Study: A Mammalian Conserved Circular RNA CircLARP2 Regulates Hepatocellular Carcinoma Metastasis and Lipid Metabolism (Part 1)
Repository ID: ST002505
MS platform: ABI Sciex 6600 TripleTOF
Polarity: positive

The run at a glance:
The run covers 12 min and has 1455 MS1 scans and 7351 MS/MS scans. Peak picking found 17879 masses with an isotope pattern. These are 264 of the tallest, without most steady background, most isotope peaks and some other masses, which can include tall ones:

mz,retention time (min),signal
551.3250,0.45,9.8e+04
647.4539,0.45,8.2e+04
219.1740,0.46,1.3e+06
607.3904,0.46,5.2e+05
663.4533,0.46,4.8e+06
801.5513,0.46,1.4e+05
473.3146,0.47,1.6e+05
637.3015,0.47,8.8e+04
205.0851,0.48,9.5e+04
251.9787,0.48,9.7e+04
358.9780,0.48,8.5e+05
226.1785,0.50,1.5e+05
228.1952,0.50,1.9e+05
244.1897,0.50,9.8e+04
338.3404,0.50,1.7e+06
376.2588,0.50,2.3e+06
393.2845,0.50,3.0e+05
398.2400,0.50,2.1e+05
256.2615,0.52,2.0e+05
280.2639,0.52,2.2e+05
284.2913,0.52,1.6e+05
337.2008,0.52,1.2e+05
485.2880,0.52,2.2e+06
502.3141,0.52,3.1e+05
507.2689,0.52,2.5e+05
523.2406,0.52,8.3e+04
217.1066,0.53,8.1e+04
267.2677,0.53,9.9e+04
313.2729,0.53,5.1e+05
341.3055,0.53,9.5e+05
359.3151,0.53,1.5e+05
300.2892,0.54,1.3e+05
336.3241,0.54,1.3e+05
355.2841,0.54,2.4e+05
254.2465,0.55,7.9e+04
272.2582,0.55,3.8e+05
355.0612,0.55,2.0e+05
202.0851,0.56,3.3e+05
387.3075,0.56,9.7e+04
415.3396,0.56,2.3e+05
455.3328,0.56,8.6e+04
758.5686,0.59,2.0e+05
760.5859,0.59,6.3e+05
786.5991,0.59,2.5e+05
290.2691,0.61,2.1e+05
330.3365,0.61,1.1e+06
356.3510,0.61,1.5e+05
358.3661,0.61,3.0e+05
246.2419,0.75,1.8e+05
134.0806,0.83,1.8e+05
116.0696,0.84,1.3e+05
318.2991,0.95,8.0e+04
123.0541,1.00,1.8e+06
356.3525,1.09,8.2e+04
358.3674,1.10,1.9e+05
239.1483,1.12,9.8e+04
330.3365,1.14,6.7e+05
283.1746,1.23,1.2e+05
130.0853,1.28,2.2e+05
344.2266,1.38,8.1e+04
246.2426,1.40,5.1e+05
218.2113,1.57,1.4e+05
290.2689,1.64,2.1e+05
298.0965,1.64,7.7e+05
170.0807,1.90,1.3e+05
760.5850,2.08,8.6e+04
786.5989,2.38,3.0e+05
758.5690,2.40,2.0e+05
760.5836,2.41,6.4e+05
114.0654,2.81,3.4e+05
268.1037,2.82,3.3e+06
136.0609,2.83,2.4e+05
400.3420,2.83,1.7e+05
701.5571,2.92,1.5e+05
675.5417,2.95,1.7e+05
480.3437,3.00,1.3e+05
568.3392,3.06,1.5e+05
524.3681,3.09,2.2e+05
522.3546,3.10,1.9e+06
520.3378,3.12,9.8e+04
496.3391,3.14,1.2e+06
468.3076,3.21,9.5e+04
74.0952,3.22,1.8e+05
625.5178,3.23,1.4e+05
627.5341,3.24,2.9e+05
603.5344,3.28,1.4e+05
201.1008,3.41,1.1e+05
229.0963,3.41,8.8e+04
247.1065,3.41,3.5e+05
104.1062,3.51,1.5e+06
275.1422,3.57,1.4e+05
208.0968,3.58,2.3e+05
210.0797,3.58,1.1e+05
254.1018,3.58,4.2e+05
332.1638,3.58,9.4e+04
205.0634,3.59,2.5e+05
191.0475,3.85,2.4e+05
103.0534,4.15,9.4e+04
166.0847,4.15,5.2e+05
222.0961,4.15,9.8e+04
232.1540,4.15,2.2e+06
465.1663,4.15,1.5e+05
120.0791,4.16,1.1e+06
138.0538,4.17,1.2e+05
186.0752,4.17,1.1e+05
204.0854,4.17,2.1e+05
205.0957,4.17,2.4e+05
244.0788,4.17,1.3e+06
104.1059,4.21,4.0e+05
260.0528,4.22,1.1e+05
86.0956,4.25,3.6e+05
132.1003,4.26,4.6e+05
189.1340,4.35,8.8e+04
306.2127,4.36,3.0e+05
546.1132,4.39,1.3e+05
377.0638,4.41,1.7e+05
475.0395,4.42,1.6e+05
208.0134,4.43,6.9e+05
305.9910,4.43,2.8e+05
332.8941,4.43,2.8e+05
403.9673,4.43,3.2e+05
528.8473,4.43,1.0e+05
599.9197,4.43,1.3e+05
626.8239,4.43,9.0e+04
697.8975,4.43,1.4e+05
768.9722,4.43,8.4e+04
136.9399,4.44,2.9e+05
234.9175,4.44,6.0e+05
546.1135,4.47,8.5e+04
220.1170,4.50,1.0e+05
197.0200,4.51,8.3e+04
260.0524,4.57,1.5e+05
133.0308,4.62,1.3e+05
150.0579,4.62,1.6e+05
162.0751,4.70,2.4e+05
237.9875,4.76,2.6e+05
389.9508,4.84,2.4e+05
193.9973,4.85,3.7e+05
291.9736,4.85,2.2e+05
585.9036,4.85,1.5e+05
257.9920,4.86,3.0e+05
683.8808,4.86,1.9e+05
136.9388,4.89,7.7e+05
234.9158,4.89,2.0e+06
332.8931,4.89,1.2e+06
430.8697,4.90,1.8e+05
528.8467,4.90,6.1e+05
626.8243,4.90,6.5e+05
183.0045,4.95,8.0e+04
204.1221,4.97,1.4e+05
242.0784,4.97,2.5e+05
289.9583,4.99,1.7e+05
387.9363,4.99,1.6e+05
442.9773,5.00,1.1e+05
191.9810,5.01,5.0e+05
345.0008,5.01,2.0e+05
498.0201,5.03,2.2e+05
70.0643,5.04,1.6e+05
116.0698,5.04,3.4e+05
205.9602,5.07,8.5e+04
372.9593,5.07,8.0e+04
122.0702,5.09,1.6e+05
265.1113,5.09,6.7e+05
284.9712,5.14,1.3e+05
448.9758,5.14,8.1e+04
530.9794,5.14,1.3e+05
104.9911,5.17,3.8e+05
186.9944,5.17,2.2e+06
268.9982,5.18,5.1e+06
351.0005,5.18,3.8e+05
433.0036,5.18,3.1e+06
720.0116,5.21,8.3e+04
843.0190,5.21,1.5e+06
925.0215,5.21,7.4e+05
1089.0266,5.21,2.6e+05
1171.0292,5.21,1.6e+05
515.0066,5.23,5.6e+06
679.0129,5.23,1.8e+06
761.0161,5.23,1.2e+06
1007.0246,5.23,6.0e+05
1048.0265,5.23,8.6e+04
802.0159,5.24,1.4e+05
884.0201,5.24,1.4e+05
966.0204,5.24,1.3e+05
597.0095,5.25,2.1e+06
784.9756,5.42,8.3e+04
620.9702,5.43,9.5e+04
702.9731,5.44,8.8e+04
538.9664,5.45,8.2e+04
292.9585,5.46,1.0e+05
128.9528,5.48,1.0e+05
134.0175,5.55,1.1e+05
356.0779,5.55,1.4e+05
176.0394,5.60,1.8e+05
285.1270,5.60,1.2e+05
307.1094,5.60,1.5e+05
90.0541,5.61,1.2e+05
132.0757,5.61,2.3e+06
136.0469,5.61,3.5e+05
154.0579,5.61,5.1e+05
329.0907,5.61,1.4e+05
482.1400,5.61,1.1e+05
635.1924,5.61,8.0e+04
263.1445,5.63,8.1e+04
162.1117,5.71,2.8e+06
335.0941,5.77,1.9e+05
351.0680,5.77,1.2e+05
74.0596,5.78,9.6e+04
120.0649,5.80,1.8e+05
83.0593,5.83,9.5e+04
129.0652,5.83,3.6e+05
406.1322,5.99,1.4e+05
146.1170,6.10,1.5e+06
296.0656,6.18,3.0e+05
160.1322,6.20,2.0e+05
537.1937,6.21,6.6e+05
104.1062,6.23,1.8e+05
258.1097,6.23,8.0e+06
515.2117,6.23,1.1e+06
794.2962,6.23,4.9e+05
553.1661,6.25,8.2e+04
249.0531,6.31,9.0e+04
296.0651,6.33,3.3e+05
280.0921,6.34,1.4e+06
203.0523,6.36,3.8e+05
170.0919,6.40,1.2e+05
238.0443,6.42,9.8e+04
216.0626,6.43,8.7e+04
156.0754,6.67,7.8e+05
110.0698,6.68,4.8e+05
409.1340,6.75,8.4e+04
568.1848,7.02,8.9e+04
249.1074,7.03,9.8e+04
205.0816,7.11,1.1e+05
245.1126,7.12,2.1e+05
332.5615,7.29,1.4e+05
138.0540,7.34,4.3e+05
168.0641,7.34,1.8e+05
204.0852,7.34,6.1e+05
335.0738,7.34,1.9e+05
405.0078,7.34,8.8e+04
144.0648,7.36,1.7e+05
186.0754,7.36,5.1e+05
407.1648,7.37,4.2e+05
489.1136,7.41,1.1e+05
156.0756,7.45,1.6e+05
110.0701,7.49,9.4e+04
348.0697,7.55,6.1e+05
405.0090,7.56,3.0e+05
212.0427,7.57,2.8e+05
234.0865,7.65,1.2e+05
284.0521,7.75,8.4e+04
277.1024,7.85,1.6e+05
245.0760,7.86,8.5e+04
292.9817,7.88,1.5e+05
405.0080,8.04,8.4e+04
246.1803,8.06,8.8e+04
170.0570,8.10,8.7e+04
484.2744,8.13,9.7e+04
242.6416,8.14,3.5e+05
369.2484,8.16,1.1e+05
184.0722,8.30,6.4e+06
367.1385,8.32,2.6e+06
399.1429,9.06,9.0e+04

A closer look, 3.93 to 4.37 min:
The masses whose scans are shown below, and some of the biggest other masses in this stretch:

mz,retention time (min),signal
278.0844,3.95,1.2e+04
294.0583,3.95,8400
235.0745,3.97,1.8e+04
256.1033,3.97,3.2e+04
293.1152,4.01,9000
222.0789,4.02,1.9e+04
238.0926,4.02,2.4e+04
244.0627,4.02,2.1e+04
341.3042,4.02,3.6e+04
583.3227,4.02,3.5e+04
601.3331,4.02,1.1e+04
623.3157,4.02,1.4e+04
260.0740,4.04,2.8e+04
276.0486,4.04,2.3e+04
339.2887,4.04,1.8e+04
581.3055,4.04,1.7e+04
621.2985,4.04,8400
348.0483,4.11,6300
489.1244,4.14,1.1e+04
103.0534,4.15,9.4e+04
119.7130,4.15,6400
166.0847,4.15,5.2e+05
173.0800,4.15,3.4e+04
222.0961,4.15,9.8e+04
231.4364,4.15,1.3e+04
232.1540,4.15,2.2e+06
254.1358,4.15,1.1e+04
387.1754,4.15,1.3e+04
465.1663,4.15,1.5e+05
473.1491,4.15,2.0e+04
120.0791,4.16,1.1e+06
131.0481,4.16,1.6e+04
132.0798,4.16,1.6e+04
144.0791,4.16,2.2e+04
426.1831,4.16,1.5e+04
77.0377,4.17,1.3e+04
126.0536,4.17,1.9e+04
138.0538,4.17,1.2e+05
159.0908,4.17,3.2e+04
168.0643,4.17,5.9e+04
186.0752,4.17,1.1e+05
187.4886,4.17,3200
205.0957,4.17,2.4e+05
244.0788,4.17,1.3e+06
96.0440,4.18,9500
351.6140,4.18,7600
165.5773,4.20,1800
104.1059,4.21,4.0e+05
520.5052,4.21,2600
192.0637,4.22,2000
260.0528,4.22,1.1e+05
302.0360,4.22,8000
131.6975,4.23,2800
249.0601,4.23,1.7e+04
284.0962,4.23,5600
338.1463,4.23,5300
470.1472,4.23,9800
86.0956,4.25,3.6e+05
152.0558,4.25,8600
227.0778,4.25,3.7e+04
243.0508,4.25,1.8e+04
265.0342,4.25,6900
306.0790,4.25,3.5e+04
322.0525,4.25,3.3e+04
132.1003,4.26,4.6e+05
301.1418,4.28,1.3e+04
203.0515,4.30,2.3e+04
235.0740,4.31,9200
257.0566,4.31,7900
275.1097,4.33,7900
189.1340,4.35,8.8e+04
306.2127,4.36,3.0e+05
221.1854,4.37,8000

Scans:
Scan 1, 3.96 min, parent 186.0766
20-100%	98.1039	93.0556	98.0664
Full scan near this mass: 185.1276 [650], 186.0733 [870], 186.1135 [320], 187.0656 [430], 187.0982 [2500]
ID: Ion formula probably C8H12NO4+. This scan alone may not settle the call. Some main peaks are unassigned, so the spectrum may be mixed.

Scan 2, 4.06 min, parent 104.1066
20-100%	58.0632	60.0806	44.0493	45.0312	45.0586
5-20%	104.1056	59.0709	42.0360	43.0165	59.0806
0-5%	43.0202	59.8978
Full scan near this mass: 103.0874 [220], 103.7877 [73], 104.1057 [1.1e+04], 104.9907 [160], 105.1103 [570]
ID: Putatively Choline (C5H14NO, [M]+): C[N+](C)(C)CCO. (Organic nitrogen compounds / Organonitrogen compounds).
Fragment ions:
- 104.1056 precursor
- 60.0806 C3H10N+ protonated trimethylamine
- 44.0493 C2H6N+
- 43.0165 C2H3O+

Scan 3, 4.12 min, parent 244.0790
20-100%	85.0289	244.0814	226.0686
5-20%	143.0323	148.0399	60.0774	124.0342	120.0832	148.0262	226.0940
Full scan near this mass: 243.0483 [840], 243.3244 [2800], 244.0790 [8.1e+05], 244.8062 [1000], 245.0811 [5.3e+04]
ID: Tentatively N-acetylglucosamine, CC(=O)NC1C(O)OC(CO)C(O)C1O or a related isomer (C8H15NO6, [M+Na]+). Likely class: Organooxygen compounds.
Candidates for C8H15NO6 [M+Na]+, with the chance of each:
- N-acetylglucosamine, CC(=O)NC1C(O)OC(CO)C(O)C1O, p=0.31
- N-Acetyl-D-Mannosamine, CC(=O)NC(C=O)C(O)C(O)C(O)CO, p=0.07
- 2-ethanimidoyl-6-(hydroxymethyl)oxane-2,3,4,5-tetrol, CC(=N)C1(O)OC(CO)C(O)C(O)C1O, p=0.04
- CN(C=O)C1C(O)OC(CO)C(O)C1O, p=0.04
- not listed, p=0.54
Fragment ions:
- 244.0814 precursor
- 226.0686 C8H13NNaO5+
- 148.0399 C8H6NO2+
- 85.0289 C4H5O2+

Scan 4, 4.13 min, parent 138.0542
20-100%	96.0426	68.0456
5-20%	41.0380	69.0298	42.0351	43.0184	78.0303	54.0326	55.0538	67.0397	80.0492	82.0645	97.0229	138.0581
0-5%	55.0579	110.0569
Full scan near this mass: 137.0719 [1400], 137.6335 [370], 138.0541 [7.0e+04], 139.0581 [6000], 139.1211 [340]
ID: The ion is C7H8NO2+. May be an in-source fragment. Some main peaks are unassigned, so the spectrum may be mixed.

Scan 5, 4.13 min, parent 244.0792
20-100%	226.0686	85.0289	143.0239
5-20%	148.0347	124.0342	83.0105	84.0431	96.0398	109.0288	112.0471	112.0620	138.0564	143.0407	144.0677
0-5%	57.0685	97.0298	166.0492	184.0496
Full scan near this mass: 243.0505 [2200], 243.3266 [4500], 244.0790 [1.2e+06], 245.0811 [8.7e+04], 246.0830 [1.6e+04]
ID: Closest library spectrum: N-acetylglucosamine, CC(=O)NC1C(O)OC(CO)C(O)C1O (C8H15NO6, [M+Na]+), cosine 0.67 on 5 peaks; too weak to name it. Neutral losses: H2O to 226.0686. Small ions: 85.0289 C4H5O2+.

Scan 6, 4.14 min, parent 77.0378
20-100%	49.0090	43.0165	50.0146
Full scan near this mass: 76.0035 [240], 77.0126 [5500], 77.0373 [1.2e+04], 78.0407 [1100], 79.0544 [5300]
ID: The ion is C6H5+. May be an in-source fragment. Some main peaks are unassigned, so the spectrum may be mixed.

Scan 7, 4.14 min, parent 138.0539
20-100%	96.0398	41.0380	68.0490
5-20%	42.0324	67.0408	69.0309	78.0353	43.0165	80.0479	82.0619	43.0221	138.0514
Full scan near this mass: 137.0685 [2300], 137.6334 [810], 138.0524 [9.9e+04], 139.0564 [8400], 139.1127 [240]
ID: The ion is C7H8NO2+. May be an in-source fragment.

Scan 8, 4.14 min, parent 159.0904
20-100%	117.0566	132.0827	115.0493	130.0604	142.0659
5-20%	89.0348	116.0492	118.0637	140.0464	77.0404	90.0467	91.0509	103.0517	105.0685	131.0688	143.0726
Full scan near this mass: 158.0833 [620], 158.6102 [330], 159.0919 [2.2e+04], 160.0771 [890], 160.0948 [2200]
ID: Ion formula probably C10H11N2+. Another ion of the same compound would help confirm this. Some main peaks are unassigned, so the spectrum may be mixed.

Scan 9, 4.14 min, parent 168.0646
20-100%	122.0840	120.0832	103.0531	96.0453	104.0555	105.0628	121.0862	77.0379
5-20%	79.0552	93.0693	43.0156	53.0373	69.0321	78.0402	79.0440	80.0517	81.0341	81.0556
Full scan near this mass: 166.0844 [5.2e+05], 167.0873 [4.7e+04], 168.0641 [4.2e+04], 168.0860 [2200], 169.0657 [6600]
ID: The ion is C8H10NO3+. This scan alone may not settle the call. Some main peaks are unassigned, so the spectrum may be mixed.

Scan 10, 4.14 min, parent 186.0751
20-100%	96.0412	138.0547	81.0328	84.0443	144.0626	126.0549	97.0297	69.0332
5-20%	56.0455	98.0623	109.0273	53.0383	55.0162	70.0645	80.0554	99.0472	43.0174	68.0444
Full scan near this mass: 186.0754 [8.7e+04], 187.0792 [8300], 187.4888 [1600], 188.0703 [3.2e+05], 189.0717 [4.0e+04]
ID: Likely formula C8H15NO6 ([M+H-2H2O]+, ion C8H12NO4+).
Candidates, with the chance of each:
- N-acetylglucosamine, CC(=O)NC1C(O)OC(CO)C(O)C1O as [M+H-2H2O]+, p=0.27
- CC(=O)NC1C2OCC(O2)C(O)C1O as [M+H-H2O]+, p=0.17
- N-Acetyl-D-Mannosamine, CC(=O)NC(C=O)C(O)C(O)C(O)CO as [M+H-2H2O]+, p=0.13
- CC(=O)NC1=CC(O)C(CO)OC1O as [M+H-H2O]+, p=0.04
- not listed, p=0.39
Fragment ions:
- 138.0547 C7H8NO2+
- 126.0549 C6H8NO2+
- 109.0273 C6H5O2+
- 84.0443 C4H6NO+
- 81.0328 C5H5O+
- 70.0645 C4H8N+
- 69.0332 C4H5O+
- 53.0383 C4H5+
- 43.0174 C2H3O+

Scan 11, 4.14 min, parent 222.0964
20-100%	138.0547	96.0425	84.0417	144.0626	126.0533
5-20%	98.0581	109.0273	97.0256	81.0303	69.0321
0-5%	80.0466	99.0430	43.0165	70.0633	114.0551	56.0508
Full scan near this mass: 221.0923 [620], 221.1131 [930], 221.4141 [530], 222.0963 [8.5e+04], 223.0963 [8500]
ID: Appears at about the same time as scan 3, and together they fit one molecule, C8H15NO6, as [M+Na]+ there and [M+H]+ here. C8H15NO6, seen as [M+H]+. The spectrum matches N-acetylglucosamine, C1(CO)OC(O)C(NC(C)=O)C(O)C1O (MSI level 2). Alternative with the same formula: N-Acetyl-D-Mannosamine (CC(=O)NC(C=O)C(O)C(O)C(O)CO). Belongs to Organic oxygen compounds / Organooxygen compounds.
Fragment ions:
- 138.0547 C7H8NO2+
- 126.0533 C6H8NO2+
- 114.0551 C5H8NO2+
- 109.0273 C6H5O2+
- 99.0430 C5H7O2+
- 69.0321 C4H5O+
- 56.0508 C3H6N+

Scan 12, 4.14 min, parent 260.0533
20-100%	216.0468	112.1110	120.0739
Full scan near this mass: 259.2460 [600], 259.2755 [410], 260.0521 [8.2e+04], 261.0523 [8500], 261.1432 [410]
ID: Appears at about the same time as scan 3, and the two masses fit one molecule, C8H15NO6, as [M+Na]+ there and [M+K]+ here. That would make the ion C8H15KNO6+.

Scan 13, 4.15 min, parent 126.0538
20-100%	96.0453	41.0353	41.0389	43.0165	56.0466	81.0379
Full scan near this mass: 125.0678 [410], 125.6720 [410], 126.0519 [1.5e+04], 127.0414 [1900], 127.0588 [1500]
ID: Appears at about the same time as scan 11, whose fragments include this mass, so it may be a piece formed before the scan. Without that clue: The ion is C6H8NO2+. May be an in-source fragment.
Fragment ions:
- 96.0453 C5H6NO+
- 43.0165 C2H3O+
- 41.0389 C3H5+

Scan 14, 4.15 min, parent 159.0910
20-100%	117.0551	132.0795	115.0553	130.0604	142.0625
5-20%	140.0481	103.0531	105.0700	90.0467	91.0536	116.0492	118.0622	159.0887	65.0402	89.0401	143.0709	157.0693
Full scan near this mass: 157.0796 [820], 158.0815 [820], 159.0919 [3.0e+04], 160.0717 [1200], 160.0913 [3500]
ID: The ion is C10H11N2+. Another ion of the same compound would help confirm this.

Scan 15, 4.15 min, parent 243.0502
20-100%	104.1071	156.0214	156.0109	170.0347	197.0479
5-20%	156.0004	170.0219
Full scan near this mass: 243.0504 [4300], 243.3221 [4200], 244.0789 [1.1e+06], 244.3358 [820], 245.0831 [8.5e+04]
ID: The ion is C11H12KN2O2+. Another ion of the same compound would help confirm this. Some main peaks are unassigned, so the spectrum may be mixed. The spectrum may be mixed.

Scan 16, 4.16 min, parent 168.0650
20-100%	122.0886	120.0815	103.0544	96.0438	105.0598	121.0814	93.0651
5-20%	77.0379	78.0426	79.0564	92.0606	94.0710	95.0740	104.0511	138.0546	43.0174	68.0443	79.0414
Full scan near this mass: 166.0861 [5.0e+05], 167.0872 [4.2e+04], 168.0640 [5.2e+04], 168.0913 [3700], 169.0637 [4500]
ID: The ion is C8H10NO3+. This scan alone may not settle the call.

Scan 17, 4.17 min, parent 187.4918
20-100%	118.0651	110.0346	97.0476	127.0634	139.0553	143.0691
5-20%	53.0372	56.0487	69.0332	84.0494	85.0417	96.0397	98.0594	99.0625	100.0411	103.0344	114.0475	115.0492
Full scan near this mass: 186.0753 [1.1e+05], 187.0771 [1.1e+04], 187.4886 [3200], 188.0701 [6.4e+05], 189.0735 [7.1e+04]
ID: No annotation.

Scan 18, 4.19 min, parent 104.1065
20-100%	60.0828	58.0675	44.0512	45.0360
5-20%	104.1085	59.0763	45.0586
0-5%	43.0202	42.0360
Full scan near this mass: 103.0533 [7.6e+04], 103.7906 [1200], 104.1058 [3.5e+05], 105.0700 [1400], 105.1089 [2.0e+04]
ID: The ion is C5H14NO+. Another ion of the same compound would help confirm this. Some main peaks are unassigned, so the spectrum may be mixed.

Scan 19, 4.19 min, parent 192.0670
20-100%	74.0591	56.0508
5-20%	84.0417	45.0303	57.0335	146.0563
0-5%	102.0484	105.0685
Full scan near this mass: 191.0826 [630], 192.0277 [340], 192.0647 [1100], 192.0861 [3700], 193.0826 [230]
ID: Tentative formulas, best first: C10H10NO3+, score 0.45; C7H14NO3S+, score 0.16. Small ions: 74.0591 C3H8NO+, 57.0335 C3H5O+, 56.0508 C3H6N+. The spectrum may be mixed.

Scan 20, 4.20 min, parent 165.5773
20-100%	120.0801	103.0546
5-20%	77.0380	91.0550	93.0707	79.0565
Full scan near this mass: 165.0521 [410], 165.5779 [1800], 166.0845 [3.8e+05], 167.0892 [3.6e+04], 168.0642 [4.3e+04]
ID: Unknown. The spectrum may be mixed.

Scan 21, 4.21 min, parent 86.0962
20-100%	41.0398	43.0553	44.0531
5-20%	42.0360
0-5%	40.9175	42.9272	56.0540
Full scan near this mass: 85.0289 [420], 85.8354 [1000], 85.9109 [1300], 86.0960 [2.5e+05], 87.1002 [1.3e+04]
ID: Ion formula probably C5H12N+. May be an in-source fragment.
Fragment ions:
- 43.0553 C3H7+
- 41.0398 C3H5+

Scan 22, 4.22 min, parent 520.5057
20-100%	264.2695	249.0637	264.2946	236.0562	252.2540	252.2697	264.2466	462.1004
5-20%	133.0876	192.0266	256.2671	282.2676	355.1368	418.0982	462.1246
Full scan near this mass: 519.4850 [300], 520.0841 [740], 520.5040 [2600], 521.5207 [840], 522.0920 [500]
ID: [M+H-H2O]+ of Cer 18:1;O2/16:0, C34H67NO3 (rule-based lipid annotation). Double-bond positions are not determined.
Fragment ions:
- 264.2695 C18H34N+
- 252.2697 C17H34N+

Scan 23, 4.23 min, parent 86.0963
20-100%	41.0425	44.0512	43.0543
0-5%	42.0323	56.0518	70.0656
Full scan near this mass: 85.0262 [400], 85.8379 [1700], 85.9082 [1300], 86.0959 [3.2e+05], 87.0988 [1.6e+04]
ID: The ion is C5H12N+. This scan alone may not settle the call. Some main peaks are unassigned, so the spectrum may be mixed.

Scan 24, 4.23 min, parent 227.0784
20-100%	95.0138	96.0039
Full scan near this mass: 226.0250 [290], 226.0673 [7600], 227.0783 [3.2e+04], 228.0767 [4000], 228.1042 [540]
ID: Appears at about the same time as scan 15, and together they fit one molecule, C11H12N2O2, as [M+K]+ there and [M+Na]+ here. [M+Na]+ of C11H12N2O2; best candidate, uncertain: Tryptophan, NC(Cc1c[nH]c2ccccc12)C(=O)O. Likely class: Indoles and derivatives. Another ion of the same compound would help confirm this.
Fragment ions:
- 96.0039 C2H3NNaO2+
- 95.0138 C5H3O2+

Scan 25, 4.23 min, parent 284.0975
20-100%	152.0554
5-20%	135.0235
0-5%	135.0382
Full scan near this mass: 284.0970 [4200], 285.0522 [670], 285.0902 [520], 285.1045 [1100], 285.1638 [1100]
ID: Tentatively Guanosine, Nc1nc2c(ncn2C2OC(CO)C(O)C2O)c(=O)[nH]1 or a related isomer (C10H13N5O5, [M+H]+).

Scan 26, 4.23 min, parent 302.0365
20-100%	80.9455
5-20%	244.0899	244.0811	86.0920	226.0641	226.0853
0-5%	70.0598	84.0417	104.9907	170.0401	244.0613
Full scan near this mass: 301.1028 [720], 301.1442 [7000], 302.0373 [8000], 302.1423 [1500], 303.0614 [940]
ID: Unknown.

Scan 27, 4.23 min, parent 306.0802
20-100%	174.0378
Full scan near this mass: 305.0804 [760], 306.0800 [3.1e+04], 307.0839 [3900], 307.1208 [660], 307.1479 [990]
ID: Appears at about the same time as scan 25, and together they fit one molecule, C10H13N5O5, as [M+H]+ there and [M+Na]+ here. The ion is then C10H13N5NaO5+.
Candidates for C10H13N5O5 [M+Na]+, with the chance of each:
- Guanosine, Nc1nc2c(ncn2C2OC(CO)C(O)C2O)c(=O)[nH]1, p=0.47
- not listed, p=0.53
Fragment ions:
- 174.0378 C5H5N5NaO+

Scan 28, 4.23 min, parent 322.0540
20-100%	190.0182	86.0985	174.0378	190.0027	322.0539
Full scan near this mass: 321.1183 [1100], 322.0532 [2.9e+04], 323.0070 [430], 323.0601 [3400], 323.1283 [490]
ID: Elutes with scan 25, and the two masses fit one molecule, C10H13N5O5, as [M+H]+ there and [M+K]+ here. So this ion is probably C10H13KN5O5+.

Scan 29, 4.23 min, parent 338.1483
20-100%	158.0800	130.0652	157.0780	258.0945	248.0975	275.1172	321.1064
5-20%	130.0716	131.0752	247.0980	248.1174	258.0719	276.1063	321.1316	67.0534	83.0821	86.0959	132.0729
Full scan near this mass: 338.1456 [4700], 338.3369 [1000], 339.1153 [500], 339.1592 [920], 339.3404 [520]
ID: Small ions: 130.0652 C9H8N+, 86.0959 C5H12N+.

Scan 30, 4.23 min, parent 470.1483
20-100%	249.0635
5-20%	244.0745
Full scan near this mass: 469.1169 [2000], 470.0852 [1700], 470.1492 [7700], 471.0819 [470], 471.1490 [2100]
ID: Unassigned.

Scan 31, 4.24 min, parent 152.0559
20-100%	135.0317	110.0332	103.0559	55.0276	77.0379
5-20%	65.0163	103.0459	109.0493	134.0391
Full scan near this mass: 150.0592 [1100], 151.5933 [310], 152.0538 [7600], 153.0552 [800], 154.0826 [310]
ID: Comes out with scan 25, which has this ion among its fragments, so it may be a piece broken off in the ion source. Without that clue: Ion formula probably C5H6N5O+. This spectrum alone may not be enough to confirm it.

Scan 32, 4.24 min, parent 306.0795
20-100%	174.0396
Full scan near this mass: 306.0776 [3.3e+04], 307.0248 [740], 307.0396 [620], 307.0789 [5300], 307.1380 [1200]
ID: Appears at about the same time as scan 25, and together they fit one molecule, C10H13N5O5, as [M+H]+ there and [M+Na]+ here. Tentatively Guanosine, Nc1nc2c(ncn2C2OC(CO)C(O)C2O)c(=O)[nH]1 or a related isomer (C10H13N5O5, [M+Na]+). Another ion of the same compound would help confirm this.

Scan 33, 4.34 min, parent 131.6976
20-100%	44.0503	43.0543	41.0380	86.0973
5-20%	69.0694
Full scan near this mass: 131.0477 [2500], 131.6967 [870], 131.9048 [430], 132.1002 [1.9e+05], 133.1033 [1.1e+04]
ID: Not annotated. The spectrum may be mixed.

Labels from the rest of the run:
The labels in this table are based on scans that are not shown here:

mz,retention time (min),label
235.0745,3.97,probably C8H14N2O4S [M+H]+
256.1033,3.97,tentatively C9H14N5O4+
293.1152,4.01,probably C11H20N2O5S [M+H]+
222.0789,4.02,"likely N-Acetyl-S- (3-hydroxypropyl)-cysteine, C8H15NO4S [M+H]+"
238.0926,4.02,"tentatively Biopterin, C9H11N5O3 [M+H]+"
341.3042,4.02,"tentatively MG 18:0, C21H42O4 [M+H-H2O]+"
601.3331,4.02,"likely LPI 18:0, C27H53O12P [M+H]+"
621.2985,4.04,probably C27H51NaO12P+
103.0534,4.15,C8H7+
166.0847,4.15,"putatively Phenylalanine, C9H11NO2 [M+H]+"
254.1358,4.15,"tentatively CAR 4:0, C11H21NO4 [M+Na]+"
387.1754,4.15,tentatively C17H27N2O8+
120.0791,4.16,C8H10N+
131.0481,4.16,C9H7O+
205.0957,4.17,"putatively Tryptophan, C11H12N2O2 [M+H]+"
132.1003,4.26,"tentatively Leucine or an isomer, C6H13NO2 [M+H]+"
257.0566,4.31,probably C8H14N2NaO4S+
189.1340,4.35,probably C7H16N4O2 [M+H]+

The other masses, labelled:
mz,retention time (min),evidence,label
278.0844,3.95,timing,probably [M+Na]+ of the molecule that gives 256.1033 (tentatively C9H13N5O4)
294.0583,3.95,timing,probably [M+K]+ of the molecule that gives 256.1033 (tentatively C9H13N5O4)
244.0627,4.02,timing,probably [M+Na]+ of the molecule that gives 222.0789 (likely N-Acetyl-S- (3-hydroxypropyl)-cysteine)
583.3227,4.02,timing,probably [M+H-H2O]+ of the molecule that gives 601.3331 (likely LPI 18:0)
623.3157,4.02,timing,probably [M+Na]+ of the molecule that gives 601.3331 (likely LPI 18:0)
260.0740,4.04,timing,probably [M+Na]+ of the molecule that gives 238.0926 (tentatively Biopterin)
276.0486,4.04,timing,probably [M+K]+ of the molecule that gives 238.0926 (tentatively Biopterin)
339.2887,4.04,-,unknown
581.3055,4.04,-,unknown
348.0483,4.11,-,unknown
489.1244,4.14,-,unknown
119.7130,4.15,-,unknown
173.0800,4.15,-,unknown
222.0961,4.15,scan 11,"putatively N-acetylglucosamine or an isomer, C8H15NO6 [M+H]+"
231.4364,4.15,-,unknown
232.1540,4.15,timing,probably [M+H]+ of the molecule that gives 254.1358 (tentatively CAR 4:0)
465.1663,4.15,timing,probably [2M+Na]+ of the molecule that gives 222.0961 (putatively N-acetylglucosamine or an isomer)
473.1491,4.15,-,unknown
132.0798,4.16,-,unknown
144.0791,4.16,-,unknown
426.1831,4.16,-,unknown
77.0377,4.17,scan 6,probably C6H5+ (the spectrum may be mixed)
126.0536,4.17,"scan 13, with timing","C6H8NO2+, probably an in-source fragment of the molecule that gives 222.0961 (putatively N-acetylglucosamine or an isomer)"
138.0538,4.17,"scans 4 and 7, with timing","C7H8NO2+, probably an in-source fragment of the molecule that gives 222.0961 (putatively N-acetylglucosamine or an isomer)"
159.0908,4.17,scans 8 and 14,tentatively C10H11N2+ (the spectrum may be mixed)
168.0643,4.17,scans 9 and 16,probably C8H10NO3+ (the spectrum may be mixed)
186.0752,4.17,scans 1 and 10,probably C8H15NO6 [M+H-2H2O]+
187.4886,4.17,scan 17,unknown
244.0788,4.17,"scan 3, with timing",probably [M+Na]+ of the molecule that gives 222.0961 (putatively N-acetylglucosamine or an isomer)
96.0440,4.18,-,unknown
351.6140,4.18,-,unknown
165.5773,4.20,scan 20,unknown
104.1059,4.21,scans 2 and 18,"putatively Choline, C5H14NO [M]+"
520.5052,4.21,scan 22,"Cer 18:1;O2/16:0, C34H67NO3 [M+H-H2O]+"
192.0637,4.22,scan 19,unknown
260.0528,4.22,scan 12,probably C8H15KNO6+
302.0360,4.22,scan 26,unknown
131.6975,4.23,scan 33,unknown
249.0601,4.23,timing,probably [M+2Na-H]+ of the molecule that gives 227.0778 (tentatively Tryptophan)
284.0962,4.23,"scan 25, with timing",probably [M+H]+ of the molecule that gives 306.0790 (tentatively Guanosine or an isomer)
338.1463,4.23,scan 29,unknown
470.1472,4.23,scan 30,unknown
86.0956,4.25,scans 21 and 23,tentatively C5H12N+
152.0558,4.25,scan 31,tentatively C5H6N5O+
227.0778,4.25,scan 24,"tentatively Tryptophan, C11H12N2O2 [M+Na]+"
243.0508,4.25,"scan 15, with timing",probably [M+K]+ of the molecule that gives 227.0778 (tentatively Tryptophan)
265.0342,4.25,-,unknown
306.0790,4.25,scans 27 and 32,"tentatively Guanosine or an isomer, C10H13N5O5 [M+Na]+"
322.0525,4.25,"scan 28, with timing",probably [M+K]+ of the molecule that gives 306.0790 (tentatively Guanosine or an isomer)
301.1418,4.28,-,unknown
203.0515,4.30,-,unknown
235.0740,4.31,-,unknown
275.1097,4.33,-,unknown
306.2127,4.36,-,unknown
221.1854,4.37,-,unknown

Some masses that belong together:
- At 3.97 min, 3 masses probably come from one molecule, C9H13N5O4: 256.1033 [M+H]+, 278.0844 [M+Na]+ and 294.0583 [M+K]+.
- At 4.02 min, 2 masses probably come from one molecule, likely N-Acetyl-S- (3-hydroxypropyl)-cysteine (C8H15NO4S): 222.0789 [M+H]+ and 244.0627 [M+Na]+.
- At 4.02 min, 3 masses probably come from one molecule, likely LPI 18:0 (C27H53O12P): 601.3331 [M+H]+, 623.3157 [M+Na]+ and 583.3227 [M+H-H2O]+.
- At 4.02 min, 3 masses probably come from one molecule, tentatively Biopterin (C9H11N5O3): 238.0926 [M+H]+, 260.0740 [M+Na]+ and 276.0486 [M+K]+.
- At 4.15 min, 5 masses probably come from one molecule, putatively N-acetylglucosamine or an isomer (C8H15NO6): 222.0961 [M+H]+, 244.0788 [M+Na]+, 465.1663 [2M+Na]+, 126.0536 fragment and 138.0538 fragment.
- At 4.15 min, 2 masses probably come from one molecule, tentatively CAR 4:0 (C11H21NO4): 254.1358 [M+Na]+ and 232.1540 [M+H]+.
- At 4.25 min, 3 masses probably come from one molecule, tentatively Tryptophan (C11H12N2O2): 227.0778 [M+Na]+, 243.0508 [M+K]+ and 249.0601 [M+2Na-H]+.
- At 4.25 min, 3 masses probably come from one molecule, tentatively Guanosine or an isomer (C10H13N5O5): 306.0790 [M+Na]+, 284.0962 [M+H]+ and 322.0525 [M+K]+.